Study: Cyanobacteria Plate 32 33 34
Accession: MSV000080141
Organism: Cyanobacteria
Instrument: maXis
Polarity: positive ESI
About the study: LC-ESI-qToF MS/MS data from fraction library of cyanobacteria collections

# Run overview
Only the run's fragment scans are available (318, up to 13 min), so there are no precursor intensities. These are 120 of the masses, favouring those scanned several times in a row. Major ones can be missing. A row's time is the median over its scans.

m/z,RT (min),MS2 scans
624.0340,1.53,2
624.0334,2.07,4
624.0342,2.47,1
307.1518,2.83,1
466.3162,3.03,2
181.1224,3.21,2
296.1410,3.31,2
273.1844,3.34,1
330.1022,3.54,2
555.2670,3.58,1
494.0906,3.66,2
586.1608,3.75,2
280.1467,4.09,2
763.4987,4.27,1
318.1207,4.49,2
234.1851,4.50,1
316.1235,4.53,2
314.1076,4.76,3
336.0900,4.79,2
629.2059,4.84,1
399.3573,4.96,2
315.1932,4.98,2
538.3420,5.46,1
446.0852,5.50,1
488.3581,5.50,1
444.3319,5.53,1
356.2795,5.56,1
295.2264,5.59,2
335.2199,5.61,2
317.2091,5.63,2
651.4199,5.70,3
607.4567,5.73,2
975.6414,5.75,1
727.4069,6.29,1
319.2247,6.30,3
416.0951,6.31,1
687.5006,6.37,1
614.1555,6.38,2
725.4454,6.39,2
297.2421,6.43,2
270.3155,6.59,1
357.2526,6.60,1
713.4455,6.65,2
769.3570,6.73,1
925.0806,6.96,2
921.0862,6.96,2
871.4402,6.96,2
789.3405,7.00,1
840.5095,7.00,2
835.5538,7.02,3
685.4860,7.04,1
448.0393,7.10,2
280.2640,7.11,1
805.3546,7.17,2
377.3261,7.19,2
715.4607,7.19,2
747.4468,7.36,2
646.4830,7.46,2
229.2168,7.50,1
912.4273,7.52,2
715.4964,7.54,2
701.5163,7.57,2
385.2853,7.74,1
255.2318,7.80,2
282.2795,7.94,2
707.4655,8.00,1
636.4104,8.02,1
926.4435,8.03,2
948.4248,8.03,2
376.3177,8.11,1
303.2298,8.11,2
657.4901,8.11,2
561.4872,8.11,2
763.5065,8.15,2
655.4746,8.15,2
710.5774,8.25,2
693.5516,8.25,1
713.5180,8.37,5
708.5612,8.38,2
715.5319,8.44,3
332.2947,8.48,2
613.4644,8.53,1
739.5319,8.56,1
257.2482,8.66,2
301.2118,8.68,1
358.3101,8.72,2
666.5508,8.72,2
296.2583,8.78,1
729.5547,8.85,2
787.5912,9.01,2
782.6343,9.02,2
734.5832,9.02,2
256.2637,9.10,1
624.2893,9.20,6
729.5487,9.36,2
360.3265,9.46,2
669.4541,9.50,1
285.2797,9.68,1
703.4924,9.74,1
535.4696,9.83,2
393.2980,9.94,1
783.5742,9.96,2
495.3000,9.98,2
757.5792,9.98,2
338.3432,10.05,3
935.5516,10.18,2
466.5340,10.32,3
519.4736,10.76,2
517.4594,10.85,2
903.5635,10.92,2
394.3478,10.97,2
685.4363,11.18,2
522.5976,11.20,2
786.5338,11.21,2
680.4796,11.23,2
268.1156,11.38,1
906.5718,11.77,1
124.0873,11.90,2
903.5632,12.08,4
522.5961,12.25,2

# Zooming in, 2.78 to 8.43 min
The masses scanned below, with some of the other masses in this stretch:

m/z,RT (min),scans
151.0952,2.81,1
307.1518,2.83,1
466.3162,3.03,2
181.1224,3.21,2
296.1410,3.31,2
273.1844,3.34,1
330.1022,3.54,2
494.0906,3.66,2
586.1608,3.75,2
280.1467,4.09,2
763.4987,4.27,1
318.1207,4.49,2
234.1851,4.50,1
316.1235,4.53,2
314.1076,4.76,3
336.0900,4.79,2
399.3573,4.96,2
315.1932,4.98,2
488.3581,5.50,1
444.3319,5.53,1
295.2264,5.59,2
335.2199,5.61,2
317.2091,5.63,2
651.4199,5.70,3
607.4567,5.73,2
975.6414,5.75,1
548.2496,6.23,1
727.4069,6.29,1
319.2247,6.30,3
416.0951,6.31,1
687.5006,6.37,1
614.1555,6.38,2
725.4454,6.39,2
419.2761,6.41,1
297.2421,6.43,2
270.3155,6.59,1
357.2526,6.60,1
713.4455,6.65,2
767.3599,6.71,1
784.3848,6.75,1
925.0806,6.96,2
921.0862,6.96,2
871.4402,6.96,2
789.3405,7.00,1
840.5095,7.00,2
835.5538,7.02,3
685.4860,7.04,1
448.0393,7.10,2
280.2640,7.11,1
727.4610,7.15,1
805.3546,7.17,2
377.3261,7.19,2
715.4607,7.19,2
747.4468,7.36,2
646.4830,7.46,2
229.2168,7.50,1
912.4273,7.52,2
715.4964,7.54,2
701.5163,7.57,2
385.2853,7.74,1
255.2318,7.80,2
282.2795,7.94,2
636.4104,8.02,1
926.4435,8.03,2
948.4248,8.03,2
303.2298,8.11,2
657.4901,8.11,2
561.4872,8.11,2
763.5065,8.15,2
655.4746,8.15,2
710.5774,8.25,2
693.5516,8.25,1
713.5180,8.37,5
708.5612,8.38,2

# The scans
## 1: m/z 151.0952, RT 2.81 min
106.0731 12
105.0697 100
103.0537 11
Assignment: Not annotated.

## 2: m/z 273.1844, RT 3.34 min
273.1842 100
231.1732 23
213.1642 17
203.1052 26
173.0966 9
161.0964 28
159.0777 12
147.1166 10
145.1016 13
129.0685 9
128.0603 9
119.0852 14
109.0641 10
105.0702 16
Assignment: Composition C18H25O2+; not identified further.
Assigned peaks: m/z 273.1842 C18H25O2+ precursor; m/z 231.1732 C16H23O+; m/z 213.1642 C16H21+; m/z 203.1052 C13H15O2+; m/z 173.0966 C12H13O+; m/z 161.0964 C11H13O+; m/z 147.1166 C11H15+; m/z 145.1016 C11H13+; m/z 119.0852 C9H11+; m/z 109.0641 C7H9O+; m/z 105.0702 C8H9+

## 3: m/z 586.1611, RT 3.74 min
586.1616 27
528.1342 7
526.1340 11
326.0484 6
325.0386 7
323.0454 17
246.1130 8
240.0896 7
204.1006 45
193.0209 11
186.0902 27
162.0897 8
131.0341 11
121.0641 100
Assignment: Candidate ion formulas, none certain: C29H27F3N3O5S+, score 0.33.

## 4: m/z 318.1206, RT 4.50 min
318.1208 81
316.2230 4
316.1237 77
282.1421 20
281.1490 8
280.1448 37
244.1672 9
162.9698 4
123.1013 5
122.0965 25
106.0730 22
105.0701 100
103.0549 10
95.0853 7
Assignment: Tentative composition C16H24Cl2NO+. The selected precursor is its M+2 isotope peak.

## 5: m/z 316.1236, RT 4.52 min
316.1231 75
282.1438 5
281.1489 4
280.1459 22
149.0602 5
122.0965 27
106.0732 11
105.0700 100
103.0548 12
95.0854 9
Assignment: Ion C16H24Cl2NO+, likely [M+H]+ of C16H23Cl2NO; structure open.
Assigned peaks: m/z 316.1231 C16H24Cl2NO+ precursor; m/z 280.1459 C16H23ClNO+; m/z 122.0965 C8H12N+; m/z 105.0700 C8H9+; m/z 103.0548 C8H7+; m/z 95.0854 C7H11+
Ranked candidates for C16H23Cl2NO [M+H]+: 14% O=C(CCCCCCC(Cl)Cl)NCCc1ccccc1 (in silico); 86% none of these

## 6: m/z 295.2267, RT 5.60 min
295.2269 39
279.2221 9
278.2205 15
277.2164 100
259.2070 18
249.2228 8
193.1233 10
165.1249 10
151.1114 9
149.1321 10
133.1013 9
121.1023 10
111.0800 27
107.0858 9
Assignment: Composition C18H31O3+; not identified further.
Assigned peaks: m/z 295.2269 C18H31O3+ precursor; m/z 277.2164 C18H29O2+; m/z 259.2070 C18H27O+; m/z 249.2228 C17H29O+; m/z 193.1233 C12H17O2+; m/z 151.1114 C10H15O+; m/z 149.1321 C11H17+; m/z 133.1013 C10H13+; m/z 111.0800 C7H11O+; m/z 107.0858 C8H11+

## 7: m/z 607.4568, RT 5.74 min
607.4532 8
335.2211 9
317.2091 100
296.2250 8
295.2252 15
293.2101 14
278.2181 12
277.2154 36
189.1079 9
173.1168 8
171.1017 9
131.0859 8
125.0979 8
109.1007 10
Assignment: Tentative composition C36H63O7+.
Assigned peaks: m/z 607.4532 C36H63O7+ precursor; m/z 335.2211 C20H31O4+; m/z 317.2091 C20H29O3+; m/z 295.2252 C18H31O3+; m/z 293.2101 C18H29O3+; m/z 277.2154 C18H29O2+; m/z 173.1168 C9H17O3+; m/z 171.1017 C9H15O3+; m/z 131.0859 C10H11+; m/z 109.1007 C8H13+

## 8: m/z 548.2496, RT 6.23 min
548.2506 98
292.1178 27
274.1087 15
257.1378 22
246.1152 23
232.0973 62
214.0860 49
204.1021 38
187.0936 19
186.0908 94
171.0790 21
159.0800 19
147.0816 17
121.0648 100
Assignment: No confident match or formula.

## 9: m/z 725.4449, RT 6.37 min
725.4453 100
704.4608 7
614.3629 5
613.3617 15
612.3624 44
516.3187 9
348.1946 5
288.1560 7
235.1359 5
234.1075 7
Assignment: Ion C38H62N4NaO8+, likely [M+Na]+ of C38H62N4O8; structure open. Class: Peptidomimetics.
Assigned peaks: m/z 725.4453 C38H62N4NaO8+ precursor; m/z 516.3187 C30H43N3NaO3+; m/z 235.1359 C17H17N+•; m/z 234.1075 C8H16N3O5+
Ranked candidates for C38H62N4O8 [M+Na]+: 7% C#CCCCC1OC(=O)C(C(C)C)N(C)C(=O)C2CCCN2C(=O)C(C(C)CC)OC(=O)C(C(C)CC)N(C)C(=O)C(C(C)C)NC(=O)C1C (in silico); 6% C#CCCCCC1OC(=O)C(C(C)C)N(C)C(=O)C2CCCN2C(=O)C(C(C)CC)OC(=O)C(C(C)C)N(C)C(=O)C(C(C)C)NC(=O)C1C (in silico); 87% none of these

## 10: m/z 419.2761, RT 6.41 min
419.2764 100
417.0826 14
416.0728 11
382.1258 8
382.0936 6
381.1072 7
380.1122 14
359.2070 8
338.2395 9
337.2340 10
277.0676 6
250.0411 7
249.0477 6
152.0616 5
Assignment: Tentative composition C23H40NaO5+. A better scan would help confirm this.

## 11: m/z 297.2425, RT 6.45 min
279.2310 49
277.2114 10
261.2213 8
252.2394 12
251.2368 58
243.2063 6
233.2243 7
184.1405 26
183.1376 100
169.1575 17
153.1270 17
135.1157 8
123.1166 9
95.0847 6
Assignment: Composition C18H33O3+; not identified further.
Assigned peaks: m/z 279.2310 C18H31O2+; m/z 261.2213 C18H29O+; m/z 251.2368 C17H31O+; m/z 183.1376 C11H19O2+; m/z 169.1575 C11H21O+; m/z 153.1270 C10H17O+; m/z 135.1157 C10H15+; m/z 123.1166 C9H15+; m/z 95.0847 C7H11+

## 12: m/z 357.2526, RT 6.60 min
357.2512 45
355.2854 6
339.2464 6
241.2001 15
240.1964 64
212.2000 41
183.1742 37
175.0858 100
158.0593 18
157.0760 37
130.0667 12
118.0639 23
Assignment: Candidate ion formulas, none certain: C22H33N2O2+, score 0.48. Fragments with one fitting formula: 157.0760 C10H9N2+.

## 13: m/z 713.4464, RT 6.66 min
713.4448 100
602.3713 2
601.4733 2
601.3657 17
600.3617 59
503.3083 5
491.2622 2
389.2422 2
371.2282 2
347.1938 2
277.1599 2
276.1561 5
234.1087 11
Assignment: Ion C37H62N4NaO8+, likely [M+Na]+ of C37H62N4O8; structure open. Class: Peptidomimetics.
Ranked candidates for C37H62N4O8 [M+Na]+: 32% Veraguamide G, C=CCCCC1OC(=O)C(C(C)C)N(C)C(=O)C2CCCN2C(=O)C(C(C)CC)OC(=O)C(C(C)C)N(C)C(=O)C(C(C)C)N=C(O)C1C; 5% C=CCCCCC1OC(=O)C(C(C)C)N(C)C(=O)C2CCCN2C(=O)C(C(C)CC)OC(=O)C(C(C)C)NC(=O)C(C(C)C)NC(=O)C1C (in silico); 63% none of these

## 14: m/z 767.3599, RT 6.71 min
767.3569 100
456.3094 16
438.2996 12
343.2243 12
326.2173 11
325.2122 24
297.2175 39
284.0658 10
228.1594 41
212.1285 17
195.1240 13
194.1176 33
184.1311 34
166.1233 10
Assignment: Tentatively Veraguamide A, CCC(C)C1OC(=O)C(C(C)C)N(C)C(=O)C(C(C)C)N=C(O)C(C)C(CCCC#CBr)OC(=O)C(C(C)C)N(C)C(=O)C2CCCN2C1=O or a related isomer (C37H59BrN4O8, [M+H]+). Class: Peptidomimetics.
Assigned peaks: m/z 767.3569 C37H60BrN4O8+ precursor; m/z 438.2996 C28H40NO3+; m/z 325.2122 C17H29N2O4+; m/z 297.2175 C16H29N2O3+; m/z 228.1594 C12H22NO3+; m/z 212.1285 C11H18NO3+; m/z 195.1240 C9H15N4O+; m/z 194.1176 C11H16NO2+; m/z 166.1233 C10H16NO+
Ranked candidates for C37H59BrN4O8 [M+H]+: 40% Veraguamide A, CCC(C)C1OC(=O)C(C(C)C)N(C)C(=O)C(C(C)C)N=C(O)C(C)C(CCCC#CBr)OC(=O)C(C(C)C)N(C)C(=O)C2CCCN2C1=O; 15% Odobromoamide, CCC(C)C1C(=O)OC(C(C)C)C(=O)N2CCCC2C(=O)N(C)C(C(C)C)C(=O)OC(CCCC#CBr)C(C)C(=O)NC(C(C)C)C(=O)N1C; 45% none of these

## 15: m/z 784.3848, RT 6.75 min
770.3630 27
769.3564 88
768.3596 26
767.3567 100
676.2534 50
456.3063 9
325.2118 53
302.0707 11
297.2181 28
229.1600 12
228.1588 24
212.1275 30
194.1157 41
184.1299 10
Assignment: Comes out with scan 14, and the two masses fit one molecule, C37H59BrN4O8, as [M+H]+ there and [M+NH4]+ here. The ion is then C37H63BrN5O8+.
Assigned peaks: m/z 769.3564 C36H60BrN5O8+•; m/z 767.3567 C37H60BrN4O8+; m/z 456.3063 C23H42N3O6+; m/z 325.2118 C17H29N2O4+; m/z 297.2181 C16H29N2O3+; m/z 228.1588 C12H22NO3+; m/z 212.1275 C11H18NO3+
Ranked candidates for C37H59BrN4O8 [M+NH4]+: 34% Odobromoamide, CCC(C)C1C(=O)OC(C(C)C)C(=O)N2CCCC2C(=O)N(C)C(C(C)C)C(=O)OC(CCCC#CBr)C(C)C(=O)NC(C(C)C)C(=O)N1C; 66% none of these

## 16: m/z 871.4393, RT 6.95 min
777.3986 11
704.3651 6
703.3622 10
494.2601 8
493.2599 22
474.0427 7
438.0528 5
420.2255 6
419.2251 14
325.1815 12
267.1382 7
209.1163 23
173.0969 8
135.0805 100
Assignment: Ion C54H63O10+, likely [M+H]+ of C54H62O10; structure open. Class: Benzene and substituted derivatives.
Assigned peaks: m/z 777.3986 C48H57O9+; m/z 703.3622 C45H51O7+; m/z 493.2599 C30H37O6+; m/z 419.2251 C20H35O9+; m/z 325.1815 C21H25O3+; m/z 267.1382 C18H19O2+; m/z 209.1163 C12H17O3+; m/z 173.0969 C12H13O+; m/z 135.0805 C9H11O+
Ranked candidates for C54H62O10 [M+H]+: 19% CC(C)(c1ccc(O)cc1)c1ccc(OCC(O)COc2ccc(C(C)(C)c3ccc(OCC(O)COc4ccc(C(C)(C)c5ccc(OCC(O)CO)cc5)cc4)cc3)cc2)cc1 (in silico); 81% none of these

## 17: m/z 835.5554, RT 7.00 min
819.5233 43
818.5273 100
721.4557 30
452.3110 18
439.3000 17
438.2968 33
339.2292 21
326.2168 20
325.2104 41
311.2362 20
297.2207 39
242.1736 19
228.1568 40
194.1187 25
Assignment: Ion C43H75N6O10+, likely [M+NH4]+ of C43H71N5O10; structure open. This ion alone may not settle the call.
Assigned peaks: m/z 819.5233 C42H71N6O10+; m/z 818.5273 C43H72N5O10+; m/z 721.4557 C41H61N4O7+; m/z 452.3110 C24H42N3O5+; m/z 438.2968 C23H40N3O5+; m/z 311.2362 C22H31O+; m/z 297.2207 C21H29O+; m/z 194.1187 C11H16NO2+

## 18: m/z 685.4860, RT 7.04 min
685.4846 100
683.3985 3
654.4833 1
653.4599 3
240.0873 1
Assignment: Tentative composition C44H66N2O2P+.

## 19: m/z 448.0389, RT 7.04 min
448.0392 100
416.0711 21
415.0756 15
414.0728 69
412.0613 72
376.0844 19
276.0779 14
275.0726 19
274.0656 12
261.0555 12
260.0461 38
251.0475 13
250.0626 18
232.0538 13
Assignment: Likely metal adduct ion.

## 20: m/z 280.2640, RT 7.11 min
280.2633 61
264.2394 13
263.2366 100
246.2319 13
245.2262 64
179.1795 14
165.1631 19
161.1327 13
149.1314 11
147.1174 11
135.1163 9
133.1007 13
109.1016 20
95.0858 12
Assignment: Composition C18H34NO+; not identified further. Class: Fatty Acyls.
Assigned peaks: m/z 280.2633 C18H34NO+ precursor; m/z 263.2366 C18H31O+; m/z 245.2262 C18H29+; m/z 179.1795 C13H23+; m/z 165.1631 C12H21+; m/z 149.1314 C11H17+; m/z 147.1174 C11H15+; m/z 135.1163 C10H15+; m/z 133.1007 C10H13+; m/z 109.1016 C8H13+; m/z 95.0858 C7H11+

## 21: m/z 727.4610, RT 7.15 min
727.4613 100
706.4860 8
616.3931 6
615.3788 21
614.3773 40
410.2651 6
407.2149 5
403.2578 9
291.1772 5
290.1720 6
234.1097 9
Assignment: Ion C38H64N4NaO8+, likely [M+Na]+ of C38H64N4O8; structure open. Class: Peptidomimetics.
Assigned peaks: m/z 727.4613 C38H64N4NaO8+ precursor; m/z 291.1772 C13H24N4NaO2+
Ranked candidates for C38H64N4O8 [M+Na]+: 11% C=CCCCCC1OC(=O)C(C(C)C)N(C)C(=O)C2CCCN2C(=O)C(C(C)CC)OC(=O)C(C(C)C)N(C)C(=O)C(C(C)C)NC(=O)C1C (in silico); 89% none of these

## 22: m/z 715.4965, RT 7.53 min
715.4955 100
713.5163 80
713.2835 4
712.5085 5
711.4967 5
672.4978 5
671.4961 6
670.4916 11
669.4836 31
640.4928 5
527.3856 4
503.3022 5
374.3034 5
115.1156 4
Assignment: Tentative composition C44H68NaO6+. A better scan would help confirm this.

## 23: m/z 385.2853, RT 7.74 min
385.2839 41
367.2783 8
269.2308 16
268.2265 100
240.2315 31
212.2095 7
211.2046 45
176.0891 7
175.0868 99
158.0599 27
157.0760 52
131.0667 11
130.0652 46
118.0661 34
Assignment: Ion C24H37N2O2+, likely [M+H]+ of C24H36N2O2; structure open. Class: Indoles and derivatives.
Assigned peaks: m/z 385.2839 C24H37N2O2+ precursor; m/z 268.2265 C16H30NO2+; m/z 240.2315 C15H30NO+; m/z 211.2046 C14H27O+; m/z 175.0868 C10H11N2O+; m/z 158.0599 C10H8NO+; m/z 157.0760 C10H9N2+; m/z 130.0652 C9H8N+; m/z 118.0661 C8H8N+
Ranked candidates for C24H36N2O2 [M+H]+: 21% CCCCCCCCCCCCCC(=O)NCC(=O)c1c[nH]c2ccccc12 (in silico); 79% none of these

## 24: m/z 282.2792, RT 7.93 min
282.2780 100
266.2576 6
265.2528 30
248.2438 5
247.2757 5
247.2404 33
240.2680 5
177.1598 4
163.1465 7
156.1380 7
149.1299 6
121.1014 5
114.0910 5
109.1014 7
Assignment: A weak lead: FA 18:1 amide, C18H35NO, [M+H]+.
Assigned peaks: m/z 282.2780 C18H36NO+ precursor; m/z 265.2528 C18H33O+; m/z 247.2404 C18H31+; m/z 240.2680 C16H34N+; m/z 156.1380 C9H18NO+; m/z 121.1014 C9H13+; m/z 114.0910 C6H12NO+; m/z 109.1014 C8H13+

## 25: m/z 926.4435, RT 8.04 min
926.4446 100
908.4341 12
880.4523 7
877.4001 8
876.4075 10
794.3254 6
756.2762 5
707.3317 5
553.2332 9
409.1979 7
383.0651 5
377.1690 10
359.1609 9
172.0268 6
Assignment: C44H71N5O10S3, [M+H]+: Hoiamide A or an isomer (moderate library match). CCCC(C)C(O)C(C)C1OC(=O)C(C(C)O)NC(=O)C(C(C)C)OC(=O)C(C)C(O)C(C(C)CC)NC(=O)C2(C)CSC(=N2)C2(C)CSC(=N2)c2csc(n2)CC(OC)C1C. Belongs to Organic acids and derivatives / Peptidomimetics.
Assigned peaks: m/z 926.4446 C44H72N5O10S3+ precursor; m/z 908.4341 C44H70N5O9S3+; m/z 880.4523 C43H70N5O10S2+; m/z 876.4075 C43H66N5O8S3+; m/z 794.3254 C37H56N5O8S3+; m/z 756.2762 C33H50N5O9S3+; m/z 172.0268 C3H10NO5S+

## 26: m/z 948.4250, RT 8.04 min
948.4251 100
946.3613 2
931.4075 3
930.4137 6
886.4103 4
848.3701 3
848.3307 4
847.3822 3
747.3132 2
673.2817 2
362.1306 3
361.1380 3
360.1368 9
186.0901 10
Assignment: Elutes with scan 25, and together they fit one molecule, C44H71N5O10S3, as [M+H]+ there and [M+Na]+ here. Tentatively Hoiamide A, CCCC(C)C(O)C(C)C1OC(=O)C(C(C)O)NC(=O)C(C(C)C)OC(=O)C(C)C(O)C(C(C)CC)NC(=O)C2(C)CSC(=N2)C2(C)CSC(=N2)c2csc(n2)CC(OC)C1C or a related isomer (C44H71N5O10S3, [M+Na]+). This ion alone may not settle the call.
Assigned peaks: m/z 948.4251 C44H71N5NaO10S3+ precursor; m/z 930.4137 C44H69N5NaO9S3+

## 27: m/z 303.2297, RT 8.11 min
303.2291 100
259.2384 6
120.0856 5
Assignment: Tentative composition C18H32NaO2+. A better scan would help confirm this.

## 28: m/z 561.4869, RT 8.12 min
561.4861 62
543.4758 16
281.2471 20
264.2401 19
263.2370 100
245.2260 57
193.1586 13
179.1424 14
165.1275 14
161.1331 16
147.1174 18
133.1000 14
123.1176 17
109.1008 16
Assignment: Composition C36H65O4+; not identified further. Class: Fatty Acyls.
Assigned peaks: m/z 561.4861 C36H65O4+ precursor; m/z 543.4758 C36H63O3+; m/z 281.2471 C18H33O2+; m/z 263.2370 C18H31O+; m/z 245.2260 C18H29+; m/z 193.1586 C13H21O+; m/z 179.1424 C12H19O+; m/z 165.1275 C11H17O+; m/z 161.1331 C12H17+; m/z 147.1174 C11H15+; m/z 123.1176 C9H15+; m/z 109.1008 C8H13+

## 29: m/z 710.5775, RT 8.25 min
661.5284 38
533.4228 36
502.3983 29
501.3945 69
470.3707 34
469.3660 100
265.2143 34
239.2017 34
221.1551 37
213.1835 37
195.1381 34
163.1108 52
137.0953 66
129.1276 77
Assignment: No confident match or formula.

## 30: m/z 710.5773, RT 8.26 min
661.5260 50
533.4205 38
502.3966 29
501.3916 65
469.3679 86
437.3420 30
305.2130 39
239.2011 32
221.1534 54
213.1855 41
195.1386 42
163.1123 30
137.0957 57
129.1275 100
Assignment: Fragments with one fitting formula: 163.1123 C11H15O+.

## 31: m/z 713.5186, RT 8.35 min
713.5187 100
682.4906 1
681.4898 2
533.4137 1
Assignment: Tentative composition C46H70N2O2P+.

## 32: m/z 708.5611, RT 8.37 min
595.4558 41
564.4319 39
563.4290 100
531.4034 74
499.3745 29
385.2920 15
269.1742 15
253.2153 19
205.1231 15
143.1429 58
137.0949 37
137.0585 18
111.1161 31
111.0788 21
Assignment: Fragments with one fitting formula: 111.1161 C8H15+.

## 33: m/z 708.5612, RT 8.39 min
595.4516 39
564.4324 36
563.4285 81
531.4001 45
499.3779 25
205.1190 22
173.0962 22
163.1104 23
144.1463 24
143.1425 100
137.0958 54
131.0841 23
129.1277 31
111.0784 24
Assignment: Fragments with one fitting formula: 129.1277 C8H17O+.

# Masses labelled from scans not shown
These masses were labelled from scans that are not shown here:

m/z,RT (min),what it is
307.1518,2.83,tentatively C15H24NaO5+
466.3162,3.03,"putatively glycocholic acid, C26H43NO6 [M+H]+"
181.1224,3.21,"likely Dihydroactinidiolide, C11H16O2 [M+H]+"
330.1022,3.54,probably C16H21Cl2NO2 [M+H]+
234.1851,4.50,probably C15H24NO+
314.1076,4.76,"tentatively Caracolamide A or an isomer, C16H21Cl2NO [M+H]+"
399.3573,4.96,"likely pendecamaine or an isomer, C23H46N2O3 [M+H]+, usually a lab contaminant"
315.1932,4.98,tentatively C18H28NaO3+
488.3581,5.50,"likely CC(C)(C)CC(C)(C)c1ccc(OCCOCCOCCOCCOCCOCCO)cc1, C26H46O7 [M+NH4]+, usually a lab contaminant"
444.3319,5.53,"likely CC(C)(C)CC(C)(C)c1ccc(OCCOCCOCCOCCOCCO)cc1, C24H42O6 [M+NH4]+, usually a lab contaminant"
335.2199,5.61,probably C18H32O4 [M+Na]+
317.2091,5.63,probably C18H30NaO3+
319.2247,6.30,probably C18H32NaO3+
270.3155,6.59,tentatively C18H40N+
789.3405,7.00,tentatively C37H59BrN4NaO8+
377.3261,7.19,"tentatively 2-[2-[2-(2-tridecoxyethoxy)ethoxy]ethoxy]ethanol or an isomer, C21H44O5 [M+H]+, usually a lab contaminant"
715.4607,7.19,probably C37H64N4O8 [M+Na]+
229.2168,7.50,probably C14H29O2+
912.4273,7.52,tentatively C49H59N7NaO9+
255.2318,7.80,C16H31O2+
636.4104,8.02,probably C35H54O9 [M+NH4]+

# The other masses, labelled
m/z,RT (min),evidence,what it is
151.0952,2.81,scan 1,unlabelled
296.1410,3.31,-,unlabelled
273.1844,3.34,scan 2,C18H25O2+
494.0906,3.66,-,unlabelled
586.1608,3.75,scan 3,unlabelled
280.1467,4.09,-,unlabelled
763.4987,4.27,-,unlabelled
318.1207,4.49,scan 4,perhaps an isotope peak of C16H24Cl2NO+
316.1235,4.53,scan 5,probably C16H23Cl2NO [M+H]+
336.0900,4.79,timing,probably [M+Na]+ of the molecule that gives 314.1076 (tentatively Caracolamide A or an isomer)
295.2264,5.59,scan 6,C18H31O3+
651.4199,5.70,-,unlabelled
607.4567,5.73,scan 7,tentatively C36H63O7+
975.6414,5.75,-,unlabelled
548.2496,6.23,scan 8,unlabelled
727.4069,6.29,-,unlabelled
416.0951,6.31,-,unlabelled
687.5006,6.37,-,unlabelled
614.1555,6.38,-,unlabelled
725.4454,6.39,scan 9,probably C38H62N4O8 [M+Na]+
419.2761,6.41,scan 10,tentatively C23H40NaO5+
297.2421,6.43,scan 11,C18H33O3+
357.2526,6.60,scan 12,unlabelled
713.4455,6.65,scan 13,probably C37H62N4O8 [M+Na]+
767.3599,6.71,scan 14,"tentatively Veraguamide A or an isomer, C37H59BrN4O8 [M+H]+"
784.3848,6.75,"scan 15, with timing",probably [M+NH4]+ of the molecule that gives 767.3599 (tentatively Veraguamide A or an isomer)
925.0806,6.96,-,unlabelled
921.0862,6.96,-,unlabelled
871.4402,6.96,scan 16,probably C54H62O10 [M+H]+
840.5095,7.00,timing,probably [M+Na]+ of the molecule that gives 835.5538 (C43H71N5O10)
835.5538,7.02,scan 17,probably C43H71N5O10 [M+NH4]+
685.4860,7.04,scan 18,tentatively C44H66N2O2P+
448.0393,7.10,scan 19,probably a metal adduct ion
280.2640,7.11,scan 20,C18H34NO+
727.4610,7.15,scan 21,probably C38H64N4O8 [M+Na]+
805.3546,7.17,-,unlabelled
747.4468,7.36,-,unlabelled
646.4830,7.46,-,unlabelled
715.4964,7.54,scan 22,tentatively C44H68NaO6+
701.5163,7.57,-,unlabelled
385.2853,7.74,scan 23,probably C24H36N2O2 [M+H]+
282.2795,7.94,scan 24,"tentatively FA 18:1 amide, C18H35NO [M+H]+, usually a lab contaminant"
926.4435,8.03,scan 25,"tentatively Hoiamide A or an isomer, C44H71N5O10S3 [M+H]+"
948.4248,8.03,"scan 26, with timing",probably [M+Na]+ of the molecule that gives 926.4435 (tentatively Hoiamide A or an isomer)
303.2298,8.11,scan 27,tentatively C18H32NaO2+
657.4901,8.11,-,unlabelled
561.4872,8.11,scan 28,C36H65O4+
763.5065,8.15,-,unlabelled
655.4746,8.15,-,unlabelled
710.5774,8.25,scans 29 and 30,unlabelled
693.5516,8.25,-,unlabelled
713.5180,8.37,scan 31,tentatively C46H70N2O2P+
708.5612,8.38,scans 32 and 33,unlabelled

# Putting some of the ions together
- At 4.76 min, 2 masses probably come from one molecule, tentatively Caracolamide A or an isomer (C16H21Cl2NO): 314.1076 [M+H]+ and 336.0900 [M+Na]+.
- At 6.71 min, 2 masses probably come from one molecule, tentatively Veraguamide A or an isomer (C37H59BrN4O8): 767.3599 [M+H]+ and 784.3848 [M+NH4]+.
- At 7.02 min, 2 masses probably come from one molecule, C43H71N5O10: 835.5538 [M+NH4]+ and 840.5095 [M+Na]+.
- At 8.03 min, 2 masses probably come from one molecule, tentatively Hoiamide A or an isomer (C44H71N5O10S3): 926.4435 [M+H]+ and 948.4248 [M+Na]+.